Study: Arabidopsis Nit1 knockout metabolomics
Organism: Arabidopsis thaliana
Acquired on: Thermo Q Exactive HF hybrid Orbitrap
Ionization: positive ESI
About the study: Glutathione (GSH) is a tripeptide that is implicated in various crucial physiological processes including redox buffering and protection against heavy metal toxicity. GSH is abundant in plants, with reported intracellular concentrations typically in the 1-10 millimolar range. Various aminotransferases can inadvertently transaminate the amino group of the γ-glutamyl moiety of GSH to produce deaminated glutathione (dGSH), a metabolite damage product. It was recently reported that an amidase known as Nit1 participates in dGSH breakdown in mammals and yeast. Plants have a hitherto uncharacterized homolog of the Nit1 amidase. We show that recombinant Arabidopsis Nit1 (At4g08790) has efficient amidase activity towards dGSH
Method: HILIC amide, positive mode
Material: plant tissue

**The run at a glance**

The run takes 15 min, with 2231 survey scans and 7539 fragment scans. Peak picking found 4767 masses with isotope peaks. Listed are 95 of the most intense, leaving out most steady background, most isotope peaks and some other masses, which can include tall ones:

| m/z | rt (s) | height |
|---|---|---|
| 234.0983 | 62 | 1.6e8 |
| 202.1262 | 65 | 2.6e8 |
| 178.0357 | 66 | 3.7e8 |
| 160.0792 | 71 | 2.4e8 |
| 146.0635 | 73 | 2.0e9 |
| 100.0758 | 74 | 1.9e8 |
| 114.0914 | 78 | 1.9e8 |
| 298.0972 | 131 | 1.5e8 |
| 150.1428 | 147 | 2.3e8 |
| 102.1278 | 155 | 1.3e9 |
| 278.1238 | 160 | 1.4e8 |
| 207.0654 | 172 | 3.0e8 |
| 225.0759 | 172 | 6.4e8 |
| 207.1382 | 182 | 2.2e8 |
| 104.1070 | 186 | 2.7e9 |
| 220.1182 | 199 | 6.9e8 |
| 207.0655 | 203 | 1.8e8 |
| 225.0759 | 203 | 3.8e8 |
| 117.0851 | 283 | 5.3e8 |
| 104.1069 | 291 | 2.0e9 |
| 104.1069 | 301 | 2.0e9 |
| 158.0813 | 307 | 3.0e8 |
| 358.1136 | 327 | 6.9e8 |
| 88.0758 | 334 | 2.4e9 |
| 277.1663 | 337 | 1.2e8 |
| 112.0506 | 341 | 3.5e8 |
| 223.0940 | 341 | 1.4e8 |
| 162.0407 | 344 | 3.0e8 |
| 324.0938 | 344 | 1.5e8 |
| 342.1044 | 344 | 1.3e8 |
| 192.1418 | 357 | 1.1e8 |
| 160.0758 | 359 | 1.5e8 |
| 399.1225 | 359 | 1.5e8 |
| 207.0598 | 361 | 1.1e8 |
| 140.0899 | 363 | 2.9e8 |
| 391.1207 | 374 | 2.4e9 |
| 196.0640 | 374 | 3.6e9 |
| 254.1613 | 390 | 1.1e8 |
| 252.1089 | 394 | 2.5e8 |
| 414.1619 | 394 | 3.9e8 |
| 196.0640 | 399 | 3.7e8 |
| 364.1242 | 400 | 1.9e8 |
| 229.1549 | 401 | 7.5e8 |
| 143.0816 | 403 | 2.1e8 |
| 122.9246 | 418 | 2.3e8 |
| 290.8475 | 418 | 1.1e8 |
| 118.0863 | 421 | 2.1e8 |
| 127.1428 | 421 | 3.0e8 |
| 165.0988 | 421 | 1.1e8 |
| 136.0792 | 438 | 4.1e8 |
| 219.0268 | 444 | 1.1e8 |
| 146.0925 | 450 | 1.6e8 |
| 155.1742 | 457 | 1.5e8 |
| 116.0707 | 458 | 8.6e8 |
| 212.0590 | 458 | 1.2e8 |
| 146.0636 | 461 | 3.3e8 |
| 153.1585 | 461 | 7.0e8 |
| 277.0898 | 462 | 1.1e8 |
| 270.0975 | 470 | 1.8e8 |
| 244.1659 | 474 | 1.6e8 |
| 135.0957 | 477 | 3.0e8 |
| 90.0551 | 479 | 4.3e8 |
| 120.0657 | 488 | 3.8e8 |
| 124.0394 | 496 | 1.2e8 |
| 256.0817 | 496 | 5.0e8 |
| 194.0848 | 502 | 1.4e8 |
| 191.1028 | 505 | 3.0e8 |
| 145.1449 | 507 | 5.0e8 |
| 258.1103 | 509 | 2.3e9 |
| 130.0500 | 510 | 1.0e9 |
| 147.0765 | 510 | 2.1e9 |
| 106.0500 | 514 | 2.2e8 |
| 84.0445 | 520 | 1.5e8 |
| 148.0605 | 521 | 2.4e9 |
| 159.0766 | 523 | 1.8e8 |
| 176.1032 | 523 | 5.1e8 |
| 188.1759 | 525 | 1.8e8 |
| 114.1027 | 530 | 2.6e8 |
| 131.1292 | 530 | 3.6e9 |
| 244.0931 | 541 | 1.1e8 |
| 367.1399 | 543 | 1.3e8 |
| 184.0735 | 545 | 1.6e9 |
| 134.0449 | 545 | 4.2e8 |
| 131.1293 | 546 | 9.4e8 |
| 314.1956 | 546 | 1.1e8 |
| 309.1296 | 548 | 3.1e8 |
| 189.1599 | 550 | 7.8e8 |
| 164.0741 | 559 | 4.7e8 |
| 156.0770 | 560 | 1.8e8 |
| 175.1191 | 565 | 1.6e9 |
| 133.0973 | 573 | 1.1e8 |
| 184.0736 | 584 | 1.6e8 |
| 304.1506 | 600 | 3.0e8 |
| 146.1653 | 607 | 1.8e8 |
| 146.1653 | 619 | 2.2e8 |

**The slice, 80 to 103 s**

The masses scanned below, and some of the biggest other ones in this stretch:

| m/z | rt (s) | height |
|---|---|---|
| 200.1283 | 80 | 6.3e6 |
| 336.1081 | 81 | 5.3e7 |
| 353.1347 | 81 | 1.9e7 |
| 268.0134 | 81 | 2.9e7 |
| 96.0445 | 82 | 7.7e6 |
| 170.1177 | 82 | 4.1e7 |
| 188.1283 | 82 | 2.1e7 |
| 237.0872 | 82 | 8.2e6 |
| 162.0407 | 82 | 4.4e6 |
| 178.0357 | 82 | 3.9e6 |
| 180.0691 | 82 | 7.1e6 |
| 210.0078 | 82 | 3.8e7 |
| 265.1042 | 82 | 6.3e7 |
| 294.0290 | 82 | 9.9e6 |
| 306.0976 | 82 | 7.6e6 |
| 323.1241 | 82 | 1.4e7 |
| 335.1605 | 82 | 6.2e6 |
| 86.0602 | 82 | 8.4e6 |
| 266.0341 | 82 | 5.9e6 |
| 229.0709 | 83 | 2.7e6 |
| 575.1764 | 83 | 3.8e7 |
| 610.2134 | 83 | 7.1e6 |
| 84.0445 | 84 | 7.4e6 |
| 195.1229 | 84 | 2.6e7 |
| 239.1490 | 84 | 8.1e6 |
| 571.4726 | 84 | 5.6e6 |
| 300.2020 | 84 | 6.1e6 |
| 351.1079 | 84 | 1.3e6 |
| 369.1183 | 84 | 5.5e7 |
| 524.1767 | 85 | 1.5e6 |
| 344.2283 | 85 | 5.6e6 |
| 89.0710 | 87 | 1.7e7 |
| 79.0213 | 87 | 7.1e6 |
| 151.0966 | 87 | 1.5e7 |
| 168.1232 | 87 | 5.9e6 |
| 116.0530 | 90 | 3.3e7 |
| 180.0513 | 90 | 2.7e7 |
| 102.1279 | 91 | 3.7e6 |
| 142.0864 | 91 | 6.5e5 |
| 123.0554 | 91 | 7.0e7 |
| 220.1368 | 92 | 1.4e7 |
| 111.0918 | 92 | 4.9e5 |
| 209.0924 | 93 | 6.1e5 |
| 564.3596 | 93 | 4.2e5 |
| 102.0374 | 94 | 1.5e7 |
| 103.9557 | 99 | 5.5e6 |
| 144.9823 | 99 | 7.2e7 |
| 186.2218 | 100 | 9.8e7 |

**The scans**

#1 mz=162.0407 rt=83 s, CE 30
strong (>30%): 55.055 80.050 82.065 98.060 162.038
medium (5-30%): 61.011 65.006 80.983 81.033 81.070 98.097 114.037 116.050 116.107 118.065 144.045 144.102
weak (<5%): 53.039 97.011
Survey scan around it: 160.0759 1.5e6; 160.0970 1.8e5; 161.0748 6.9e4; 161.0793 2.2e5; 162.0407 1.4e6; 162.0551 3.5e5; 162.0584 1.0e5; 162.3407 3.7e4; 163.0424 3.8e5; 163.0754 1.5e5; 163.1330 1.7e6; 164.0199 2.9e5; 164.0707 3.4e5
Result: Low-mass fragments fit 116.050 C8H6N+.

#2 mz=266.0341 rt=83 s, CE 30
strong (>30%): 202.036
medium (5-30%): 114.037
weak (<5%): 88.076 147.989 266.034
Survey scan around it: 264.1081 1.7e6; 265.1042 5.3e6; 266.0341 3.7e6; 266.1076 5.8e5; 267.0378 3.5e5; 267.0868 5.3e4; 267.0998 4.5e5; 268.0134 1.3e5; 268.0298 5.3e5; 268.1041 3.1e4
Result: Unassigned.

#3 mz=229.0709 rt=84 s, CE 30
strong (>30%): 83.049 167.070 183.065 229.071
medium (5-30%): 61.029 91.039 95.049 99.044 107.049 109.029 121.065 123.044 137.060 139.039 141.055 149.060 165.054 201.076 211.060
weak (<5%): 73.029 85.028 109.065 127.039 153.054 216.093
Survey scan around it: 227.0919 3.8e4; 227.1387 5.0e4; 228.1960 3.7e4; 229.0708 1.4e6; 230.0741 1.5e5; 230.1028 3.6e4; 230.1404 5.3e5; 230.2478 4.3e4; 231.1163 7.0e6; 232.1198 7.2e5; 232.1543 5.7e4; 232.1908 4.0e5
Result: Assigned ions: 211.060 C10H11O5+, 183.065 C9H11O4+, 167.070 C9H11O3+, 83.049 C5H7O+. Ion formula C10H13O6+; adduct and structure open.

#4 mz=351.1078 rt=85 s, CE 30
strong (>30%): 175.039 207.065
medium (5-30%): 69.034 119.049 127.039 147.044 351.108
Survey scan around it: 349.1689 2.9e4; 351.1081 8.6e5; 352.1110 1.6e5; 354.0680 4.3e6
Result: Fragment formulas: 207.065 C11H11O4+, 175.039 C10H7O3+. Ion formula C17H19O8+; adduct and structure open.

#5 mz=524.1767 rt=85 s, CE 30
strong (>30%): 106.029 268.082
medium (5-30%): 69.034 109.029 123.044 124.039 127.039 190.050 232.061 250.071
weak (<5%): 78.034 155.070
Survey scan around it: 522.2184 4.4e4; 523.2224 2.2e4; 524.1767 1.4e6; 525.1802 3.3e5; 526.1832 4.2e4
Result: Assigned product ions: 268.082 C12H14NO6+, 124.039 C6H6NO2+, 109.029 C6H5O2+, 106.029 C6H4NO+. Ion formula C24H30NO12+; adduct and structure open. Class: Organooxygen compounds.

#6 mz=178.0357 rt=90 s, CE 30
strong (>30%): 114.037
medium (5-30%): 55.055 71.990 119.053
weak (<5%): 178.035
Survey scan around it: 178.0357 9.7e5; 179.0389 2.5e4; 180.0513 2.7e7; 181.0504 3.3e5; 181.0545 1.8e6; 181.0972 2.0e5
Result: Assigned product ions: 119.053 C5H11OS+, 114.037 C5H8NS+, 55.055 C4H7+. [M+H]+, C6H11NOS2, CS(=O)CCCCN=C=S, sulforaphane [level 2]. Compound class: Organosulfur compounds / Sulfoxides.

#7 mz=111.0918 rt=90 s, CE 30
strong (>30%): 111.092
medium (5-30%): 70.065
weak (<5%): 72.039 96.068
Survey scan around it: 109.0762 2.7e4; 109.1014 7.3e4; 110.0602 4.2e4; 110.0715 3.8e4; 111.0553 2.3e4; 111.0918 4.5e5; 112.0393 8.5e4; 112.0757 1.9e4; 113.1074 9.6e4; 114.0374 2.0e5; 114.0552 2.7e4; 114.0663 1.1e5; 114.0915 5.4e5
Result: Ion formula C6H11N2+; adduct and structure open.

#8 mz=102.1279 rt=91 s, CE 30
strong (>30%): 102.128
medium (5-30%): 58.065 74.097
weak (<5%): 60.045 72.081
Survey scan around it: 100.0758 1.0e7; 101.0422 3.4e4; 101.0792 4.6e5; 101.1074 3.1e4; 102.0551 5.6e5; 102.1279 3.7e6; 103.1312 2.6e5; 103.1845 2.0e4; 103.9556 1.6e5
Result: Peaks explained: 74.097 C4H12N+, 72.081 C4H10N+, 58.065 C3H8N+. Ion C6H16N+, likely [M+H]+ of C6H15N; structure open. Class: Organonitrogen compounds.
Ranked candidates for C6H15N [M+H]+: Triethylamine, CCN(CC)CC 45%; something else 55%

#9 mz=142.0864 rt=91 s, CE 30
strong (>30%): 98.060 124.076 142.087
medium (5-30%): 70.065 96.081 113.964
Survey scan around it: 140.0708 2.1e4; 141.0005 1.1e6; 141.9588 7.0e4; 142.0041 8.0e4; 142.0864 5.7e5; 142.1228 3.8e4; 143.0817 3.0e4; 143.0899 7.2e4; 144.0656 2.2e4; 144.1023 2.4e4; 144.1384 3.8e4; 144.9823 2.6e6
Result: Assigned ions: 124.076 C7H10NO+, 98.060 C5H8NO+, 96.081 C6H10N+, 70.065 C4H8N+. Ion formula C7H12NO2+; adduct and structure open.

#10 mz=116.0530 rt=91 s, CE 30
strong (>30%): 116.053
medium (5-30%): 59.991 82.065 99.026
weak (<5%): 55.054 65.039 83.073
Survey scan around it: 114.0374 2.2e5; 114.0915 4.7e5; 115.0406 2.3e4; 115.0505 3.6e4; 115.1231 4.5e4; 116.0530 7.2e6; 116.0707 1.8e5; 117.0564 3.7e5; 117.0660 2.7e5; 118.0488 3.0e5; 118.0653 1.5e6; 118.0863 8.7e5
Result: Fragments: 99.026 C5H7S+, 82.065 C5H8N+, 59.991 CH2NS+, 55.054 C4H7+. Ion formula C5H10NS+; adduct and structure open.

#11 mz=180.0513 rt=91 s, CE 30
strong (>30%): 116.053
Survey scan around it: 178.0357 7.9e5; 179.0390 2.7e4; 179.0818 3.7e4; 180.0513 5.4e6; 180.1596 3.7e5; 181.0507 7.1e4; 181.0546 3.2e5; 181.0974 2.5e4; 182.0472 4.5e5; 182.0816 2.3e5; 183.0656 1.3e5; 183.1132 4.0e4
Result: Ion C6H14NOS2+, likely [M+H]+ of C6H13NOS2; structure open.

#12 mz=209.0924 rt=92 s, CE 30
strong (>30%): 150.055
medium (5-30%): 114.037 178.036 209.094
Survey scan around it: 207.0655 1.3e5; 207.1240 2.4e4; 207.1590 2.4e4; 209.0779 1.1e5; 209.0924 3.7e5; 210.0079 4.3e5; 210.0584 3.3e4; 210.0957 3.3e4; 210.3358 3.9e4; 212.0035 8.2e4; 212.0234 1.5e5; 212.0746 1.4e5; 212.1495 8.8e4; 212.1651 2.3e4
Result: Tentative composition C10H13N2O3+.

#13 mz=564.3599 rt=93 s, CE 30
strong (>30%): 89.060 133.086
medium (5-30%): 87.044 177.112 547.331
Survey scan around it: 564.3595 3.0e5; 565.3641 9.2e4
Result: Fragment formulas: 177.112 C8H17O4+, 133.086 C6H13O3+, 89.060 C4H9O2+, 87.044 C4H7O2+. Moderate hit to dodecaethylene glycol, OCCOCCOCCOCCOCCOCCOCCOCCOCCOCCOCCOCCO; C24H50O13 as [M+NH4]+. The formula is firmer than the structure. (Organic oxygen compounds > Organooxygen compounds)

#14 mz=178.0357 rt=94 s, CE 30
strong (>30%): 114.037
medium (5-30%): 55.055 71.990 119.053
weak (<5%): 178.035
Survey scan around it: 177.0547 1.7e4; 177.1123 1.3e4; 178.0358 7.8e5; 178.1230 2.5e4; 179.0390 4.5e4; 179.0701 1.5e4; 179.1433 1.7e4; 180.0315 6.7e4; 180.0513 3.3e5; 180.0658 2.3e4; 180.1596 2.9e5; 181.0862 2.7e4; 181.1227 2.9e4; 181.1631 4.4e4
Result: Peaks explained: 119.053 C5H11OS+, 114.037 C5H8NS+, 71.990 C2H2NS+. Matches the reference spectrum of sulforaphane. Formula C6H11NOS2, ion [M+H]+, structure CS(=O)CCCCN=C=S. (Organosulfur compounds > Sulfoxides)

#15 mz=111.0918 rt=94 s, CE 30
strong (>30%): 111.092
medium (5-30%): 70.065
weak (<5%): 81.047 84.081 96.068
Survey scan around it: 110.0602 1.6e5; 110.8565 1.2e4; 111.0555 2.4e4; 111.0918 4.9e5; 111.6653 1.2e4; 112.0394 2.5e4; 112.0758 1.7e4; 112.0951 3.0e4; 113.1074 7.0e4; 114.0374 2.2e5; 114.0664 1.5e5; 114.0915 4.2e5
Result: Assigned product ions: 84.081 C5H10N+, 70.065 C4H8N+. Ion formula C6H11N2+; adduct and structure open.

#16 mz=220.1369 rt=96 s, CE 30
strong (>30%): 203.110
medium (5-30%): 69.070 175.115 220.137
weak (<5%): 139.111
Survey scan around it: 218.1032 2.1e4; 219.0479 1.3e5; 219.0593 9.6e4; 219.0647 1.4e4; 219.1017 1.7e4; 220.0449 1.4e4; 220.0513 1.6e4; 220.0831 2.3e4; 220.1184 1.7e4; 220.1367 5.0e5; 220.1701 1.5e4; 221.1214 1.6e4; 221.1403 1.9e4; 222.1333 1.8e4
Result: Peaks explained: 203.110 C10H19O2S+, 69.070 C5H9+. Ion formula C10H22NO2S+; adduct and structure open.

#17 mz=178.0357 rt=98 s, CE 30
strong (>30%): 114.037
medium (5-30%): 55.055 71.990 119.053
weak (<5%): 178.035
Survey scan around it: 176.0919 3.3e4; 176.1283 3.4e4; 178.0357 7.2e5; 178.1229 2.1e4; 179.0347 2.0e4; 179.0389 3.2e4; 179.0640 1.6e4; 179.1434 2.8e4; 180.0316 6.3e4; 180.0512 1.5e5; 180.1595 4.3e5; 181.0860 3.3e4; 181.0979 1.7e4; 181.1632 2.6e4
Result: Peaks explained: 119.053 C5H11OS+, 114.037 C5H8NS+, 71.990 C2H2NS+, 55.055 C4H7+. [M+H]+ of sulforaphane (C6H11NOS2); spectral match. N(=C=S)CCCCS(C)=O. (Sulfoxides)

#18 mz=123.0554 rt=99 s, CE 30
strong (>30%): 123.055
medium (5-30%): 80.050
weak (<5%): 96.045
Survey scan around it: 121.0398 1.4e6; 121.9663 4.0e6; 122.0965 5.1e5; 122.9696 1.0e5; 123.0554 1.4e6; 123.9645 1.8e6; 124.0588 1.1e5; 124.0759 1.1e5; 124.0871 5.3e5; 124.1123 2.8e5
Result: Fragments: 96.045 C5H6NO+, 80.050 C5H6N+. Nicotinamide, NC(=O)c1cccnc1; C6H6N2O, [M+H]+. No standard was run. Class: Pyridines and derivatives.
Ranked candidates for C6H6N2O [M+H]+: Nicotinamide, NC(=O)c1cccnc1 93%; Isonicotinamide, NC(=O)c1ccncc1 4%; something else 3%

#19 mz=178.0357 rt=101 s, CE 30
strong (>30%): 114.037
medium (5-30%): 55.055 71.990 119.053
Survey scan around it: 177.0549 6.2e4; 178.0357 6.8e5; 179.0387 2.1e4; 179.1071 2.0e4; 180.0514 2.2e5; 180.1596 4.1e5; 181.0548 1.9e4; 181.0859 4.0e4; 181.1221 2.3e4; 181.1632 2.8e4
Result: Fragments: 119.053 C5H11OS+, 114.037 C5H8NS+, 71.990 C2H2NS+, 55.055 C4H7+. sulforaphane, C[S+]([O-])CCCCN=C=S or a close isomer (C6H11NOS2, [M+H]+). Class: Sulfoxides.
Ranked candidates for C6H11NOS2 [M+H]+: sulforaphane, C[S+]([O-])CCCCN=C=S 46%; something else 54%

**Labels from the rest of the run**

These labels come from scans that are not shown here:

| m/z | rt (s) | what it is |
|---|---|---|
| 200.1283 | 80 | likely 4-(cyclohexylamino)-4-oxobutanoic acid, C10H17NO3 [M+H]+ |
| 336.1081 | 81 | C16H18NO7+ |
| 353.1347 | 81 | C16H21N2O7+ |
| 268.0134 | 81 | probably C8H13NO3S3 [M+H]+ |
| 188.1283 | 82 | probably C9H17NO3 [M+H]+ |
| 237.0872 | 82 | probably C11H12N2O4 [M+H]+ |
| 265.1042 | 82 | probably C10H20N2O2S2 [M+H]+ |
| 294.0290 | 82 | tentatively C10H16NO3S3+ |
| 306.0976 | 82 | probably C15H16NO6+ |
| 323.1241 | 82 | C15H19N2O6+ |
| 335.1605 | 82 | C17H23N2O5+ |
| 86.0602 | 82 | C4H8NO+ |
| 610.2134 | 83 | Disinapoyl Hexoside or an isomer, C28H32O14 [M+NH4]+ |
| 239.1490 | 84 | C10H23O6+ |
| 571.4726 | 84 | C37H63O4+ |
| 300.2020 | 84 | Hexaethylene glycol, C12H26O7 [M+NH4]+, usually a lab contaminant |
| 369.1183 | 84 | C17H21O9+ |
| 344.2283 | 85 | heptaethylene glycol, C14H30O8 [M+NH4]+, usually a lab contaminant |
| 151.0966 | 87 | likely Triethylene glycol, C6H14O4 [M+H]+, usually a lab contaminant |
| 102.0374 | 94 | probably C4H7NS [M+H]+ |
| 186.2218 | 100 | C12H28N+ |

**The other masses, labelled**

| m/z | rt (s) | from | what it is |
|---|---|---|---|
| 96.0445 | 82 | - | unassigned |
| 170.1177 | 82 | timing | probably [M+H-H2O]+ of the molecule that gives 188.1283 (C9H17NO3) |
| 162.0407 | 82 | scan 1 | unassigned |
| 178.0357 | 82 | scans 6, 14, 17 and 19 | putatively sulforaphane, C6H11NOS2 [M+H]+ |
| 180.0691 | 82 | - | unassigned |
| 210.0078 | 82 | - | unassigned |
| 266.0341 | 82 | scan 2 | unassigned |
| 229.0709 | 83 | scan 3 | C10H13O6+ |
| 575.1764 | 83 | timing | probably [M+H-H2O]+ of the molecule that gives 610.2134 (Disinapoyl Hexoside or an isomer) |
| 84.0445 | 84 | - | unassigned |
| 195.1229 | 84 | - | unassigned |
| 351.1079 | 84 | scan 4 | C17H19O8+ |
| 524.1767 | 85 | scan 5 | C24H30NO12+ |
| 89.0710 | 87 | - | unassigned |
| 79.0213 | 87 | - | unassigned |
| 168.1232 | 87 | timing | probably [M+NH4]+ of the molecule that gives 151.0966 (likely Triethylene glycol), usually a lab contaminant |
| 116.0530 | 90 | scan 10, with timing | C5H10NS+, probably an in-source fragment of the molecule that gives 180.0513 (C6H13NOS2) |
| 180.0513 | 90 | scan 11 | probably C6H13NOS2 [M+H]+ |
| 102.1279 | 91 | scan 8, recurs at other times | probably C6H15N [M+H]+ (perhaps background, or a peak's tail) |
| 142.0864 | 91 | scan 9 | C7H12NO2+ |
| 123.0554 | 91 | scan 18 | Nicotinamide, C6H6N2O [M+H]+ |
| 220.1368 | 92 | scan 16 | C10H22NO2S+ |
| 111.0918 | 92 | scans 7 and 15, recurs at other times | C6H11N2+ (perhaps background, or a peak's tail) |
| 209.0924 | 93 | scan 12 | tentatively C10H13N2O3+ |
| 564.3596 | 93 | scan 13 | tentatively dodecaethylene glycol or an isomer, C24H50O13 [M+NH4]+, usually a lab contaminant |
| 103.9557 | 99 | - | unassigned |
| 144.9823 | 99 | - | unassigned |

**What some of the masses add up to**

- At 82 s, 2 masses probably come from one molecule, C9H17NO3: 188.1283 [M+H]+ and 170.1177 [M+H-H2O]+.
- At 83 s, 2 masses probably come from one molecule, Disinapoyl Hexoside or an isomer (C28H32O14): 610.2134 [M+NH4]+ and 575.1764 [M+H-H2O]+.
- At 87 s, 2 masses probably come from one molecule, likely Triethylene glycol (C6H14O4), usually a lab contaminant: 151.0966 [M+H]+ and 168.1232 [M+NH4]+.
- At 90 s, 2 masses probably come from one molecule, C6H13NOS2: 180.0513 [M+H]+ and 116.0530 fragment.